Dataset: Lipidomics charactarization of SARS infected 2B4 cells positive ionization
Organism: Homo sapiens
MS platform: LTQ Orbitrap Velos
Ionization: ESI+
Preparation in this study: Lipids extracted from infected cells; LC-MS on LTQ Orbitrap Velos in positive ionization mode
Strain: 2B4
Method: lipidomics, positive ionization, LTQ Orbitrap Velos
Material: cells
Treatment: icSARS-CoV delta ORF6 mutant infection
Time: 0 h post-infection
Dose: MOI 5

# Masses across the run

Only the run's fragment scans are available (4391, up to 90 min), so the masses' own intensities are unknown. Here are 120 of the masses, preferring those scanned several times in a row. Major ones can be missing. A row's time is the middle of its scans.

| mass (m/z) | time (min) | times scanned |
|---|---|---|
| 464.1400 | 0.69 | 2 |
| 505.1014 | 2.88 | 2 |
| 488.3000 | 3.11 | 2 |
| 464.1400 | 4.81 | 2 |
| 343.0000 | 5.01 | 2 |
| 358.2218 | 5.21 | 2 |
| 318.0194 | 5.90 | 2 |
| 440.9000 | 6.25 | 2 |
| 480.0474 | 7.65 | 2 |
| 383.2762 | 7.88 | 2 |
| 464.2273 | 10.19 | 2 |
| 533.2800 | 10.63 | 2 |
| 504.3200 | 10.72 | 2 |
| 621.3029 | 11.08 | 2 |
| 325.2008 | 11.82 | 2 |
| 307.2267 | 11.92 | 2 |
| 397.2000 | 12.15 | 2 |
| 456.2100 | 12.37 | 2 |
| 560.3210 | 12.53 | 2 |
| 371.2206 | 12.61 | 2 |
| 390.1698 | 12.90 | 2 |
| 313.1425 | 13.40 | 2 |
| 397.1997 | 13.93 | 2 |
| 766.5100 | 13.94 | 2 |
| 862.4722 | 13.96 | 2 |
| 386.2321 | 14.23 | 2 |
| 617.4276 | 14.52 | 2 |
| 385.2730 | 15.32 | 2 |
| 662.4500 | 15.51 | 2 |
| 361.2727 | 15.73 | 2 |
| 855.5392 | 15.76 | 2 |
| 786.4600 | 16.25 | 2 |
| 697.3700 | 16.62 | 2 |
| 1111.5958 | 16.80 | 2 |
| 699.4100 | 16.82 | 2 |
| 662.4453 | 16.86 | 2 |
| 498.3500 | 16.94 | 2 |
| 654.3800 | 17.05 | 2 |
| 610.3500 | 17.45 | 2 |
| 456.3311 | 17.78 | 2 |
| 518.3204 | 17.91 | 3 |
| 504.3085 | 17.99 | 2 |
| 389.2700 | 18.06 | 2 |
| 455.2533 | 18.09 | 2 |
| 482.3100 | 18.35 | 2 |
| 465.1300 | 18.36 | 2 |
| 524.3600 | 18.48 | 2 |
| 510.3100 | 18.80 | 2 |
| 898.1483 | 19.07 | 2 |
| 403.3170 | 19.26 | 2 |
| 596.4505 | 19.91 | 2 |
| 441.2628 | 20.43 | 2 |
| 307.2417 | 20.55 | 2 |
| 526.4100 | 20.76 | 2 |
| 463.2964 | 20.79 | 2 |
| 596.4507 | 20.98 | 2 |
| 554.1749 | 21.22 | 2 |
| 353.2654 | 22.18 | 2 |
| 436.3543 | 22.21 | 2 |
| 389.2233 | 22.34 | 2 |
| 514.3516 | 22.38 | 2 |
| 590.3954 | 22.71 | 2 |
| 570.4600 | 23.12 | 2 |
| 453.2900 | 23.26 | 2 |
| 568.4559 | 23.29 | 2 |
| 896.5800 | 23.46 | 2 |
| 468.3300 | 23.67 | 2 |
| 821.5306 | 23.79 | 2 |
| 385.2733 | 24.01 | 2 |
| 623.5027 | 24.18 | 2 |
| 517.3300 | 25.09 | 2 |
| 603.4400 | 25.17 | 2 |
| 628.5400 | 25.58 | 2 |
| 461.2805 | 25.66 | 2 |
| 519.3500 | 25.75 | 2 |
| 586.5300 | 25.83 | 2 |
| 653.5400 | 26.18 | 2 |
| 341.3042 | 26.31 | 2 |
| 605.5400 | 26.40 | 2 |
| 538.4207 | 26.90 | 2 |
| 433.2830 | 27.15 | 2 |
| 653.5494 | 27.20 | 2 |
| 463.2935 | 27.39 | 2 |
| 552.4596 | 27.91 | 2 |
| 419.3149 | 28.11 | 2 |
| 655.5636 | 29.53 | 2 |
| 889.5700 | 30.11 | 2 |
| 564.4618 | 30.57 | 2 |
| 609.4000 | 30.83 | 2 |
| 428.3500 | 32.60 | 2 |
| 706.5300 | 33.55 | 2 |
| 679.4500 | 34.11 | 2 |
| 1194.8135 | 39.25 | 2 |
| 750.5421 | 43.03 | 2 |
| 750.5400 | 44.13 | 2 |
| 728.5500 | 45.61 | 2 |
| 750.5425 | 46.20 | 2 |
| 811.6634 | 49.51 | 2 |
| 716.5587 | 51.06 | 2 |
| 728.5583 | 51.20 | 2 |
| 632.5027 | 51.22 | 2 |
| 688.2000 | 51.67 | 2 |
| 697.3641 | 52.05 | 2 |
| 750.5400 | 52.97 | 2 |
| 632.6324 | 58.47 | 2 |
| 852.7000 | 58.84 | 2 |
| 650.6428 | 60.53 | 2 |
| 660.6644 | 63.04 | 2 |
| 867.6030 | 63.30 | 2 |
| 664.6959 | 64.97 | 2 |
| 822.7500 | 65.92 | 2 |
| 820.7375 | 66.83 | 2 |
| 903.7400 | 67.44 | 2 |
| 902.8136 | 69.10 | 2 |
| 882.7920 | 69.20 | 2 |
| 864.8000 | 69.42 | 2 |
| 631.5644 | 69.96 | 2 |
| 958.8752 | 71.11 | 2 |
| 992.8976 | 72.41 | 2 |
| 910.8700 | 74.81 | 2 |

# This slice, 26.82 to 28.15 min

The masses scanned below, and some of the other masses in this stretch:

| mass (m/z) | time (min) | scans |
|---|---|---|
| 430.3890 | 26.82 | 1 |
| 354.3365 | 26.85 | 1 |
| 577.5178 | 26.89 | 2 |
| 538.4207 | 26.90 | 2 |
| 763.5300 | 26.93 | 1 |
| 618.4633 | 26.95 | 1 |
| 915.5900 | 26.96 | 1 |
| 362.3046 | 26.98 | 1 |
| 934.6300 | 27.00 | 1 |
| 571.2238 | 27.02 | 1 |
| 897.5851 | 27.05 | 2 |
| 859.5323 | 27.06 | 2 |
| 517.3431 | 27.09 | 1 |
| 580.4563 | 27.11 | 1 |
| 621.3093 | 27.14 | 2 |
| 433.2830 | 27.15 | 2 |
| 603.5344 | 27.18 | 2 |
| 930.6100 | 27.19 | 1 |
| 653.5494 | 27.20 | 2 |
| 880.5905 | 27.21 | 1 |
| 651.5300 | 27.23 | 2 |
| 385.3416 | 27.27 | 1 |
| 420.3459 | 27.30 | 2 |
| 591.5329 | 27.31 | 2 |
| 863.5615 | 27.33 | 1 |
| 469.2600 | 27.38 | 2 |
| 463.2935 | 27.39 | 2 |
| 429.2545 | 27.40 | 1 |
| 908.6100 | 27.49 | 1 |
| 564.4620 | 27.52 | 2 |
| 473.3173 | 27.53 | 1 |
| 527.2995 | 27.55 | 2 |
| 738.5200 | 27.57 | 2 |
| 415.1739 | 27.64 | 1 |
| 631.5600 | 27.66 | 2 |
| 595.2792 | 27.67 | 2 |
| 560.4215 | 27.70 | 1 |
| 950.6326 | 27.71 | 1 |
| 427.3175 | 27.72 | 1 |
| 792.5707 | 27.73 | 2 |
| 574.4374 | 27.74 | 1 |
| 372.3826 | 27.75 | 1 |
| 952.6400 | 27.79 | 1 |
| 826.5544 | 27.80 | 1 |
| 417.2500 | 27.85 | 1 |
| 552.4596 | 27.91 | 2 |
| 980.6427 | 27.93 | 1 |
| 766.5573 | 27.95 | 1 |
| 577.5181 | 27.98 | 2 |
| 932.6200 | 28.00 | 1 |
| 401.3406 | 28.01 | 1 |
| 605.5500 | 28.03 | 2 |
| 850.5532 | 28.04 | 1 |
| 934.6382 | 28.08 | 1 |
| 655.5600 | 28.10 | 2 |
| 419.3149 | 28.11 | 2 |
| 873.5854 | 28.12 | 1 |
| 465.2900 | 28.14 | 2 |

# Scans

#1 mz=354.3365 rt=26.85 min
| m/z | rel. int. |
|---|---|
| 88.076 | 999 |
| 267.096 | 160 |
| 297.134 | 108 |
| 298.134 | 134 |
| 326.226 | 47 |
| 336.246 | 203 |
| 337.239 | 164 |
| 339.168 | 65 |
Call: Ion formula probably C22H44NO2+.
Peak assignments:
88.076 C4H10NO+

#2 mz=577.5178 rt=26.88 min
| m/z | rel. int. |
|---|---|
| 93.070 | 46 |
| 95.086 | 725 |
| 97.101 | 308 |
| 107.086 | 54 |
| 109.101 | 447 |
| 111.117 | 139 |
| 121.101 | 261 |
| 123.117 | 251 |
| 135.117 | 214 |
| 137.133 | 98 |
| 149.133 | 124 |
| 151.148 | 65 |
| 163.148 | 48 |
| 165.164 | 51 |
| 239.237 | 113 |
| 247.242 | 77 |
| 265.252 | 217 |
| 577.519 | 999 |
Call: Ion formula C37H69O4+; adduct and structure open. Likely class: Glycerolipids.
Peak assignments:
93.070 C7H9+
95.086 C7H11+
97.101 C7H13+
107.086 C8H11+
109.101 C8H13+
111.117 C8H15+
121.101 C9H13+
123.117 C9H15+
135.117 C10H15+
137.133 C10H17+
149.133 C11H17+
151.148 C11H19+
163.148 C12H19+
165.164 C12H21+
239.237 C16H31O+
247.242 C18H31+
265.252 C18H33O+
577.519 C37H69O4+ (precursor)

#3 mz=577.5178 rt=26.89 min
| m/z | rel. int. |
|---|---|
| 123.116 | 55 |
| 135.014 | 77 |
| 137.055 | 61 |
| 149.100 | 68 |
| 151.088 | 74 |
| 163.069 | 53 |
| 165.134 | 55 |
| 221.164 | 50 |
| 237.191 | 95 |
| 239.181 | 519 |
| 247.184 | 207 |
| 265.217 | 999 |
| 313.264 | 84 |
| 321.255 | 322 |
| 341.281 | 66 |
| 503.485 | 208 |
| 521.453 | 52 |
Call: Ion formula probably C37H69O4+. A better scan would help confirm this.

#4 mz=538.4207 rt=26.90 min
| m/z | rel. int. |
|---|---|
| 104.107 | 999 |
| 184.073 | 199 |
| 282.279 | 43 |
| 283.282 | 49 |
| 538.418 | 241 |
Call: Low-mass fragments fit 104.107 C5H14NO+. Commonly read as 104.107 (choline), though other structures fit. Candidate ion formulas, none certain: C28H61NO6P+, score 0.45.

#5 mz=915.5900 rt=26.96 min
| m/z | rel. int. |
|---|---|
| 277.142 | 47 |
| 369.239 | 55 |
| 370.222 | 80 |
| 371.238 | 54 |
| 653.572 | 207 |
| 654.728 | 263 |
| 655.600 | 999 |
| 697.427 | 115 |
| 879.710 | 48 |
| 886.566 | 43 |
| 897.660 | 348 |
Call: A weak lead: PI 40:4, C49H87O13P, [M+H]+. A better scan would help confirm this.
Peak assignments:
277.142 C16H21O4+
369.239 C17H38O6P+
371.238 C27H31O+
653.572 C40H77O6+
655.600 C44H79O3+
697.427 C34H66O12P+

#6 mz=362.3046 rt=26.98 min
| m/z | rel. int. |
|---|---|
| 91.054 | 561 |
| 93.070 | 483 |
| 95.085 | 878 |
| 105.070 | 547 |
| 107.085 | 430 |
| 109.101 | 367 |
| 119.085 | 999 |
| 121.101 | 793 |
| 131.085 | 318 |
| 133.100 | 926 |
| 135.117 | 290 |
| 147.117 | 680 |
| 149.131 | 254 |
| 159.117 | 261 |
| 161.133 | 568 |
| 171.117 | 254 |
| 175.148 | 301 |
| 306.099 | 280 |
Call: A weak lead: FA 23:5, C23H36O2, [M+NH4]+.
Peak assignments:
91.054 C7H7+
93.070 C7H9+
95.085 C7H11+
105.070 C8H9+
107.085 C8H11+
109.101 C8H13+
119.085 C9H11+
121.101 C9H13+
131.085 C10H11+
133.100 C10H13+
135.117 C10H15+
147.117 C11H15+
159.117 C12H15+
161.133 C12H17+
171.117 C13H15+
175.148 C13H19+

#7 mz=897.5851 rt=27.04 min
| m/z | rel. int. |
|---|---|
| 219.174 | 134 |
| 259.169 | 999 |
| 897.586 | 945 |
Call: Ion formula probably C49H86O12P+. This ion alone may not settle the call.
Peak assignments:
219.174 C15H23O+
259.169 C17H23O2+
897.586 C49H86O12P+ (precursor)

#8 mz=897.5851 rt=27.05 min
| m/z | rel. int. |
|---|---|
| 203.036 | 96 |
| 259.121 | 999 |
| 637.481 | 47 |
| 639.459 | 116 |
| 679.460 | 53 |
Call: Ion formula probably C49H86O12P+. This ion alone may not settle the call. Some main peaks are unassigned, so the spectrum may be mixed.

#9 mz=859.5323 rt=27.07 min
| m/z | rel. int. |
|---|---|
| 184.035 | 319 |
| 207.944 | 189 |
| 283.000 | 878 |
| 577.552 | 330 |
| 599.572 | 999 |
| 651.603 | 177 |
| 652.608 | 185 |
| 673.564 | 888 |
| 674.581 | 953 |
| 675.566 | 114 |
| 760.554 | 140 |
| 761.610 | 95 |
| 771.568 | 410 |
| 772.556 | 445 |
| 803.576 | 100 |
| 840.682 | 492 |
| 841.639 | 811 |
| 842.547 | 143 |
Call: Ion formula probably C45H80O13P+. A better scan would help confirm this.

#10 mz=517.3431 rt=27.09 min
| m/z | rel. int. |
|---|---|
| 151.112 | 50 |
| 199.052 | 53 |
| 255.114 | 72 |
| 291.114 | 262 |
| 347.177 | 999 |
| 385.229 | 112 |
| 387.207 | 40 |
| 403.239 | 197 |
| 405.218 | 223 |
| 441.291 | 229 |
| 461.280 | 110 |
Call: Ion formula probably C31H50O4P+.
Peak assignments:
151.112 C10H15O+
199.052 C9H12O3P+
255.114 C13H20O3P+
291.114 C16H20O3P+
347.177 C20H28O3P+
387.207 C23H32O3P+
403.239 C24H36O3P+
405.218 C23H34O4P+
461.280 C27H42O4P+ (C4H8 lost)

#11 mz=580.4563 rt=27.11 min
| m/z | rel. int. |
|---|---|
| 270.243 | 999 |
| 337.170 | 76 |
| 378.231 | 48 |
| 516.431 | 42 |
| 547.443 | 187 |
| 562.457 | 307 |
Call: Ion formula probably C34H62NO6+. A better scan would help confirm this.
Peak assignments:
270.243 C16H32NO2+

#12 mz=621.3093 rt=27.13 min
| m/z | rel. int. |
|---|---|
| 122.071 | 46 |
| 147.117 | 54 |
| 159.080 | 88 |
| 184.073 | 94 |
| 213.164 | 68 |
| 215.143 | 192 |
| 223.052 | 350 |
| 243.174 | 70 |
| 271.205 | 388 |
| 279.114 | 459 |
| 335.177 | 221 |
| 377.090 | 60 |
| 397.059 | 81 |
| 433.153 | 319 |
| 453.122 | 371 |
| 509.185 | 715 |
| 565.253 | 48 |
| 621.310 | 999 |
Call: Ion C33H51O7P2+, likely [M+H]+ of C33H50O7P2; structure open. Likely class: Benzene and substituted derivatives.
Peak assignments:
147.117 C11H15+
159.080 C11H11O+
213.164 C16H21+
215.143 C15H19O+
223.052 C11H12O3P+
243.174 C17H23O+
271.205 C19H27O+
279.114 C15H20O3P+
335.177 C19H28O3P+
377.090 C15H23O7P2+
397.059 C17H19O7P2+
433.153 C19H31O7P2+
453.122 C21H27O7P2+
509.185 C25H35O7P2+
621.310 C33H51O7P2+ (precursor)

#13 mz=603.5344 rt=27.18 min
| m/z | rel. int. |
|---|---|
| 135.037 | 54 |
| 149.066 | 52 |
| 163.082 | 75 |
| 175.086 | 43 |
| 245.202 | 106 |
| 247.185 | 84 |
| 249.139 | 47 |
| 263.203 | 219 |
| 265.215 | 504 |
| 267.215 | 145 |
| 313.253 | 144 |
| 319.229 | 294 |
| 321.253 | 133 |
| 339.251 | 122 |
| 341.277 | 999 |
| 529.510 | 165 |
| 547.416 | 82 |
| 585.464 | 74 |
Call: Ion formula probably C39H71O4+. A better scan would help confirm this.

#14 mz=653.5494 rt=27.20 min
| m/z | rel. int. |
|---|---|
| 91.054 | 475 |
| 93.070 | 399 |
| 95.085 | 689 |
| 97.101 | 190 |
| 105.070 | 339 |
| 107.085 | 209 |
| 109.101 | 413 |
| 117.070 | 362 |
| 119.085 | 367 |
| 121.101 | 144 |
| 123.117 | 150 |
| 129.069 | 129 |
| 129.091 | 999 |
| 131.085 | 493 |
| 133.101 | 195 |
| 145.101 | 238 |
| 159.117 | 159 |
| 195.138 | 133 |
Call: Ion formula C43H73O4+; adduct and structure open. Likely class: Glycerolipids.
Peak assignments:
91.054 C7H7+
93.070 C7H9+
95.085 C7H11+
97.101 C7H13+
105.070 C8H9+
107.085 C8H11+
109.101 C8H13+
117.070 C9H9+
119.085 C9H11+
121.101 C9H13+
123.117 C9H15+
129.069 C10H9+
129.091 C7H13O2+
131.085 C10H11+
133.101 C10H13+
145.101 C11H13+
159.117 C12H15+
195.138 C12H19O2+

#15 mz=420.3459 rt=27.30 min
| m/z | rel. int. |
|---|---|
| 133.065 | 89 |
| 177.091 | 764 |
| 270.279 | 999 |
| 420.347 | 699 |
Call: Ion formula probably C26H46NO3+. Likely class: Benzene and substituted derivatives.
Peak assignments:
133.065 C9H9O+
177.091 C11H13O2+
270.279 C17H36NO+
420.347 C26H46NO3+ (precursor)

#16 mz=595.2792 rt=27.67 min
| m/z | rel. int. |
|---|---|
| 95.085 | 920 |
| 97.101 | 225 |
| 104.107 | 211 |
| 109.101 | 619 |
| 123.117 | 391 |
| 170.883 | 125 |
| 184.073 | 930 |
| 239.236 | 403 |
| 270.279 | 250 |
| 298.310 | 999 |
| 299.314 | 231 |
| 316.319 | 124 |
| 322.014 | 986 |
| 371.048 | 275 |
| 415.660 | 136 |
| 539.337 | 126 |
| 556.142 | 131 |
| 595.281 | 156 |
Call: Low-mass fragments fit 123.117 C9H15+, 109.101 C8H13+, 104.107 C5H14NO+, 97.101 C7H13+, 95.085 C7H11+. Commonly read as 104.107 (choline), though other structures fit.

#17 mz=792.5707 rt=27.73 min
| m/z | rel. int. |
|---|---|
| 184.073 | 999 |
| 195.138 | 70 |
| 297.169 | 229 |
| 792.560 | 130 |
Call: Ion C42H83NO10P+, likely [M+H]+ of C42H82NO10P; structure open. Likely class: Glycerophospholipids.
Peak assignments:
184.073 C5H15NO4P+
195.138 C12H19O2+
297.169 C16H25O5+

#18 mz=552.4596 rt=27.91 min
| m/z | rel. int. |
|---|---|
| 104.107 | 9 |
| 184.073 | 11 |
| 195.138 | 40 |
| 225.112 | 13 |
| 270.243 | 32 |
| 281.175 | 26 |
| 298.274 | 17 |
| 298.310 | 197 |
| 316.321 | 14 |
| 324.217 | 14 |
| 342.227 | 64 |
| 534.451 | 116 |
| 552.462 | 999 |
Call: Formula C33H61NO5 ([M+H]+), rings plus double bonds: 4. No structure assigned.
Peak assignments:
104.107 C5H14NO+
195.138 C12H19O2+
225.112 C12H17O4+
270.243 C16H32NO2+
281.175 C16H25O4+
298.274 C18H36NO2+
298.310 C19H40NO+
316.321 C19H42NO2+
324.217 C18H30NO4+
342.227 C18H32NO5+
534.451 C33H60NO4+ (H2O lost)
552.462 C33H62NO5+ (precursor)

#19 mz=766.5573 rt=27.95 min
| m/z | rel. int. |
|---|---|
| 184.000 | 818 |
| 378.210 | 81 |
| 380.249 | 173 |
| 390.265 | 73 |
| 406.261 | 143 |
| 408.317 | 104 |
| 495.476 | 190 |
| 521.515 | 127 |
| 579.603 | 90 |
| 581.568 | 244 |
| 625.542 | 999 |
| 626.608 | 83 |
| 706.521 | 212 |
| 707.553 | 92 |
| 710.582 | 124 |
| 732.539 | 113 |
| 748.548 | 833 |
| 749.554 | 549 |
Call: Ion formula probably C40H81NO10P+.
Peak assignments:
184.000 C3H7NO6P+
390.265 C23H36NO4+
406.261 C24H39O3P+•
495.476 C32H63O3+
625.542 C38H73O6+
626.608 C39H80NO4+
748.548 C40H79NO9P+ (H2O lost)

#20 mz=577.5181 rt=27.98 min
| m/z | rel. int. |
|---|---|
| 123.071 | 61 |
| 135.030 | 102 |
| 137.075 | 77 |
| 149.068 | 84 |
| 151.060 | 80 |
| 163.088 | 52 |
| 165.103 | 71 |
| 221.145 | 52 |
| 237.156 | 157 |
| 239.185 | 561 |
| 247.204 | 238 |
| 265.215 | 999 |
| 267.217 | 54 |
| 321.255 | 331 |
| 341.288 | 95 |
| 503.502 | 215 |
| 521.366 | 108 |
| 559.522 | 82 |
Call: Ion formula probably C37H69O4+.

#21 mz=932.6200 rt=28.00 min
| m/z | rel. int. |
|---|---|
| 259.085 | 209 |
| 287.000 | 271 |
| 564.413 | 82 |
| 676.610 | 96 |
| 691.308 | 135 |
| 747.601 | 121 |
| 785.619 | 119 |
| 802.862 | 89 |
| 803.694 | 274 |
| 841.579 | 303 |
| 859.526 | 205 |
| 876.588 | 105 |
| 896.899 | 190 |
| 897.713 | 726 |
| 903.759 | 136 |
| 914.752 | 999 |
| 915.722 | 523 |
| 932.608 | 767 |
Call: Ion formula probably C49H91NO13P+. Some main peaks are unassigned, so the spectrum may be mixed.

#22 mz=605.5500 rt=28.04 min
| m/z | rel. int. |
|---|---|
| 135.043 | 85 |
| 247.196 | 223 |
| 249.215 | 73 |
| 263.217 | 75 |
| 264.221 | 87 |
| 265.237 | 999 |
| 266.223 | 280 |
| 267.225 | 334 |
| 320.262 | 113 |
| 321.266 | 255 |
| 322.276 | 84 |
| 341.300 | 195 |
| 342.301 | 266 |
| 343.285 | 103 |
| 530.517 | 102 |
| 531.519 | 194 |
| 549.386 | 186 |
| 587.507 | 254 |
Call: Ion formula C39H73O4+; adduct and structure open. A better scan would help confirm this.

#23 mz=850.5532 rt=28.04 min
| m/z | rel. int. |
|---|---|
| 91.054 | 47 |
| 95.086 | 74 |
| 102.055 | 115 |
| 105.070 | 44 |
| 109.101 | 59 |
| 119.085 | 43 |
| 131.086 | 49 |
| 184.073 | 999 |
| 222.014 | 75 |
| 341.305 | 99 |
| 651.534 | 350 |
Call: Low-mass fragments fit 109.101 C8H13+, 102.055 C4H8NO2+, 95.086 C7H11+.

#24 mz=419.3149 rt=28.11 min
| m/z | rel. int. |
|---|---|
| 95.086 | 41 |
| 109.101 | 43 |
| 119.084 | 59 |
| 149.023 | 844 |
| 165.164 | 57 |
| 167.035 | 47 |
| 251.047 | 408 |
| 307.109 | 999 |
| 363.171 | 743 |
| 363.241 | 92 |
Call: Ion C26H43O4+, likely [M+H]+ of C26H42O4; structure open. Some main peaks are unassigned, so the spectrum may be mixed.

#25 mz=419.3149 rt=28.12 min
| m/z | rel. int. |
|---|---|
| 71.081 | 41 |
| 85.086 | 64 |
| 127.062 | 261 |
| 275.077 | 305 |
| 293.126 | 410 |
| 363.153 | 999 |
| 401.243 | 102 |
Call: Ion formula C26H43O4+; adduct and structure open. A better scan would help confirm this. Some main peaks are unassigned, so the spectrum may be mixed.

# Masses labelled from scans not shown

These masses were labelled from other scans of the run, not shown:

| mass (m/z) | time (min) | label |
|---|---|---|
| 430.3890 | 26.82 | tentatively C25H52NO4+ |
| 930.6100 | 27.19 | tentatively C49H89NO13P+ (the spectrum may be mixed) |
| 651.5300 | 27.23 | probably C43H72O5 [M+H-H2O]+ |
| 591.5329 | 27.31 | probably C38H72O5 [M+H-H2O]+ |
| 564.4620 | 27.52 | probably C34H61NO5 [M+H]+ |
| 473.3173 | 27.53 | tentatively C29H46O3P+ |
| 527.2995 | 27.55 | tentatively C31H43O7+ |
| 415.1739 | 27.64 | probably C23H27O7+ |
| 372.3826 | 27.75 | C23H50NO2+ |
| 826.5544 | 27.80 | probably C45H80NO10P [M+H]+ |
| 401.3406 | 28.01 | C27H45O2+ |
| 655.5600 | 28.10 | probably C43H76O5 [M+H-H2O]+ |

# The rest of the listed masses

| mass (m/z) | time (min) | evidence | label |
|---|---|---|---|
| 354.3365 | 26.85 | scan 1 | tentatively C22H44NO2+ |
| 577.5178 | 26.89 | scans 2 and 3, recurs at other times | C37H69O4+ (perhaps background, or a peak's tail) |
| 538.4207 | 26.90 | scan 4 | unlabelled |
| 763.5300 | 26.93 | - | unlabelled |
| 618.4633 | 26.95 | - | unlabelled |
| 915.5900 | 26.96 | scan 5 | tentatively PI 40:4, C49H87O13P [M+H]+ |
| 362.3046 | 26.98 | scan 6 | tentatively FA 23:5, C23H36O2 [M+NH4]+ |
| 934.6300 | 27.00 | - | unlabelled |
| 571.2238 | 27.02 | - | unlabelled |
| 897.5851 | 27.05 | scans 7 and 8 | tentatively C49H86O12P+ |
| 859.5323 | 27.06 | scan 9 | tentatively C45H80O13P+ |
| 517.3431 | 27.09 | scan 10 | tentatively C31H50O4P+ |
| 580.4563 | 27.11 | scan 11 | tentatively C34H62NO6+ |
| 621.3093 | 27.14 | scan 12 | probably C33H50O7P2 [M+H]+ |
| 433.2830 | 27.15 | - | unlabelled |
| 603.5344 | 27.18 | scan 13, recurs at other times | tentatively C39H71O4+ (perhaps background, or a peak's tail) |
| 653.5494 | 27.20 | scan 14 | C43H73O4+ |
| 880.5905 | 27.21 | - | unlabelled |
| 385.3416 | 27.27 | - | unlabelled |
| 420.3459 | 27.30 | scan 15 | tentatively C26H46NO3+ |
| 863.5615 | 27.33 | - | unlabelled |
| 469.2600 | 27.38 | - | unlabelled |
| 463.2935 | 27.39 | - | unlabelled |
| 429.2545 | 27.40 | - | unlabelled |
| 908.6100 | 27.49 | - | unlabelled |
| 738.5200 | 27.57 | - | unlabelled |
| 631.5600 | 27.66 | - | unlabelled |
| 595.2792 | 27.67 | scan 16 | unlabelled |
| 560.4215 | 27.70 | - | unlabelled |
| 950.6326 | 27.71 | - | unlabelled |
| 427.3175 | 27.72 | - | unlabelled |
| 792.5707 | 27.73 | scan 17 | probably C42H82NO10P [M+H]+ |
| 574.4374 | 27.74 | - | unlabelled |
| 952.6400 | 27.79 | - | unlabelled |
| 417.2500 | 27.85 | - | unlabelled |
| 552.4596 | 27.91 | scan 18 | probably C33H61NO5 [M+H]+ |
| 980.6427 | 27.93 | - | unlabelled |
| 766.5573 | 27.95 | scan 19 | tentatively C40H81NO10P+ |
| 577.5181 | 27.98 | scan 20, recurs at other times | tentatively C37H69O4+ (perhaps background, or a peak's tail) |
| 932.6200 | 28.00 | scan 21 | tentatively C49H91NO13P+ (the spectrum may be mixed) |
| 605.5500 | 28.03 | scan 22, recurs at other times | probably C39H73O4+ (perhaps background, or a peak's tail) |
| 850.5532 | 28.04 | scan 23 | unlabelled |
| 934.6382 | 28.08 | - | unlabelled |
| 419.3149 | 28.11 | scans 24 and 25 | probably C26H42O4 [M+H]+ (the spectrum may be mixed) |
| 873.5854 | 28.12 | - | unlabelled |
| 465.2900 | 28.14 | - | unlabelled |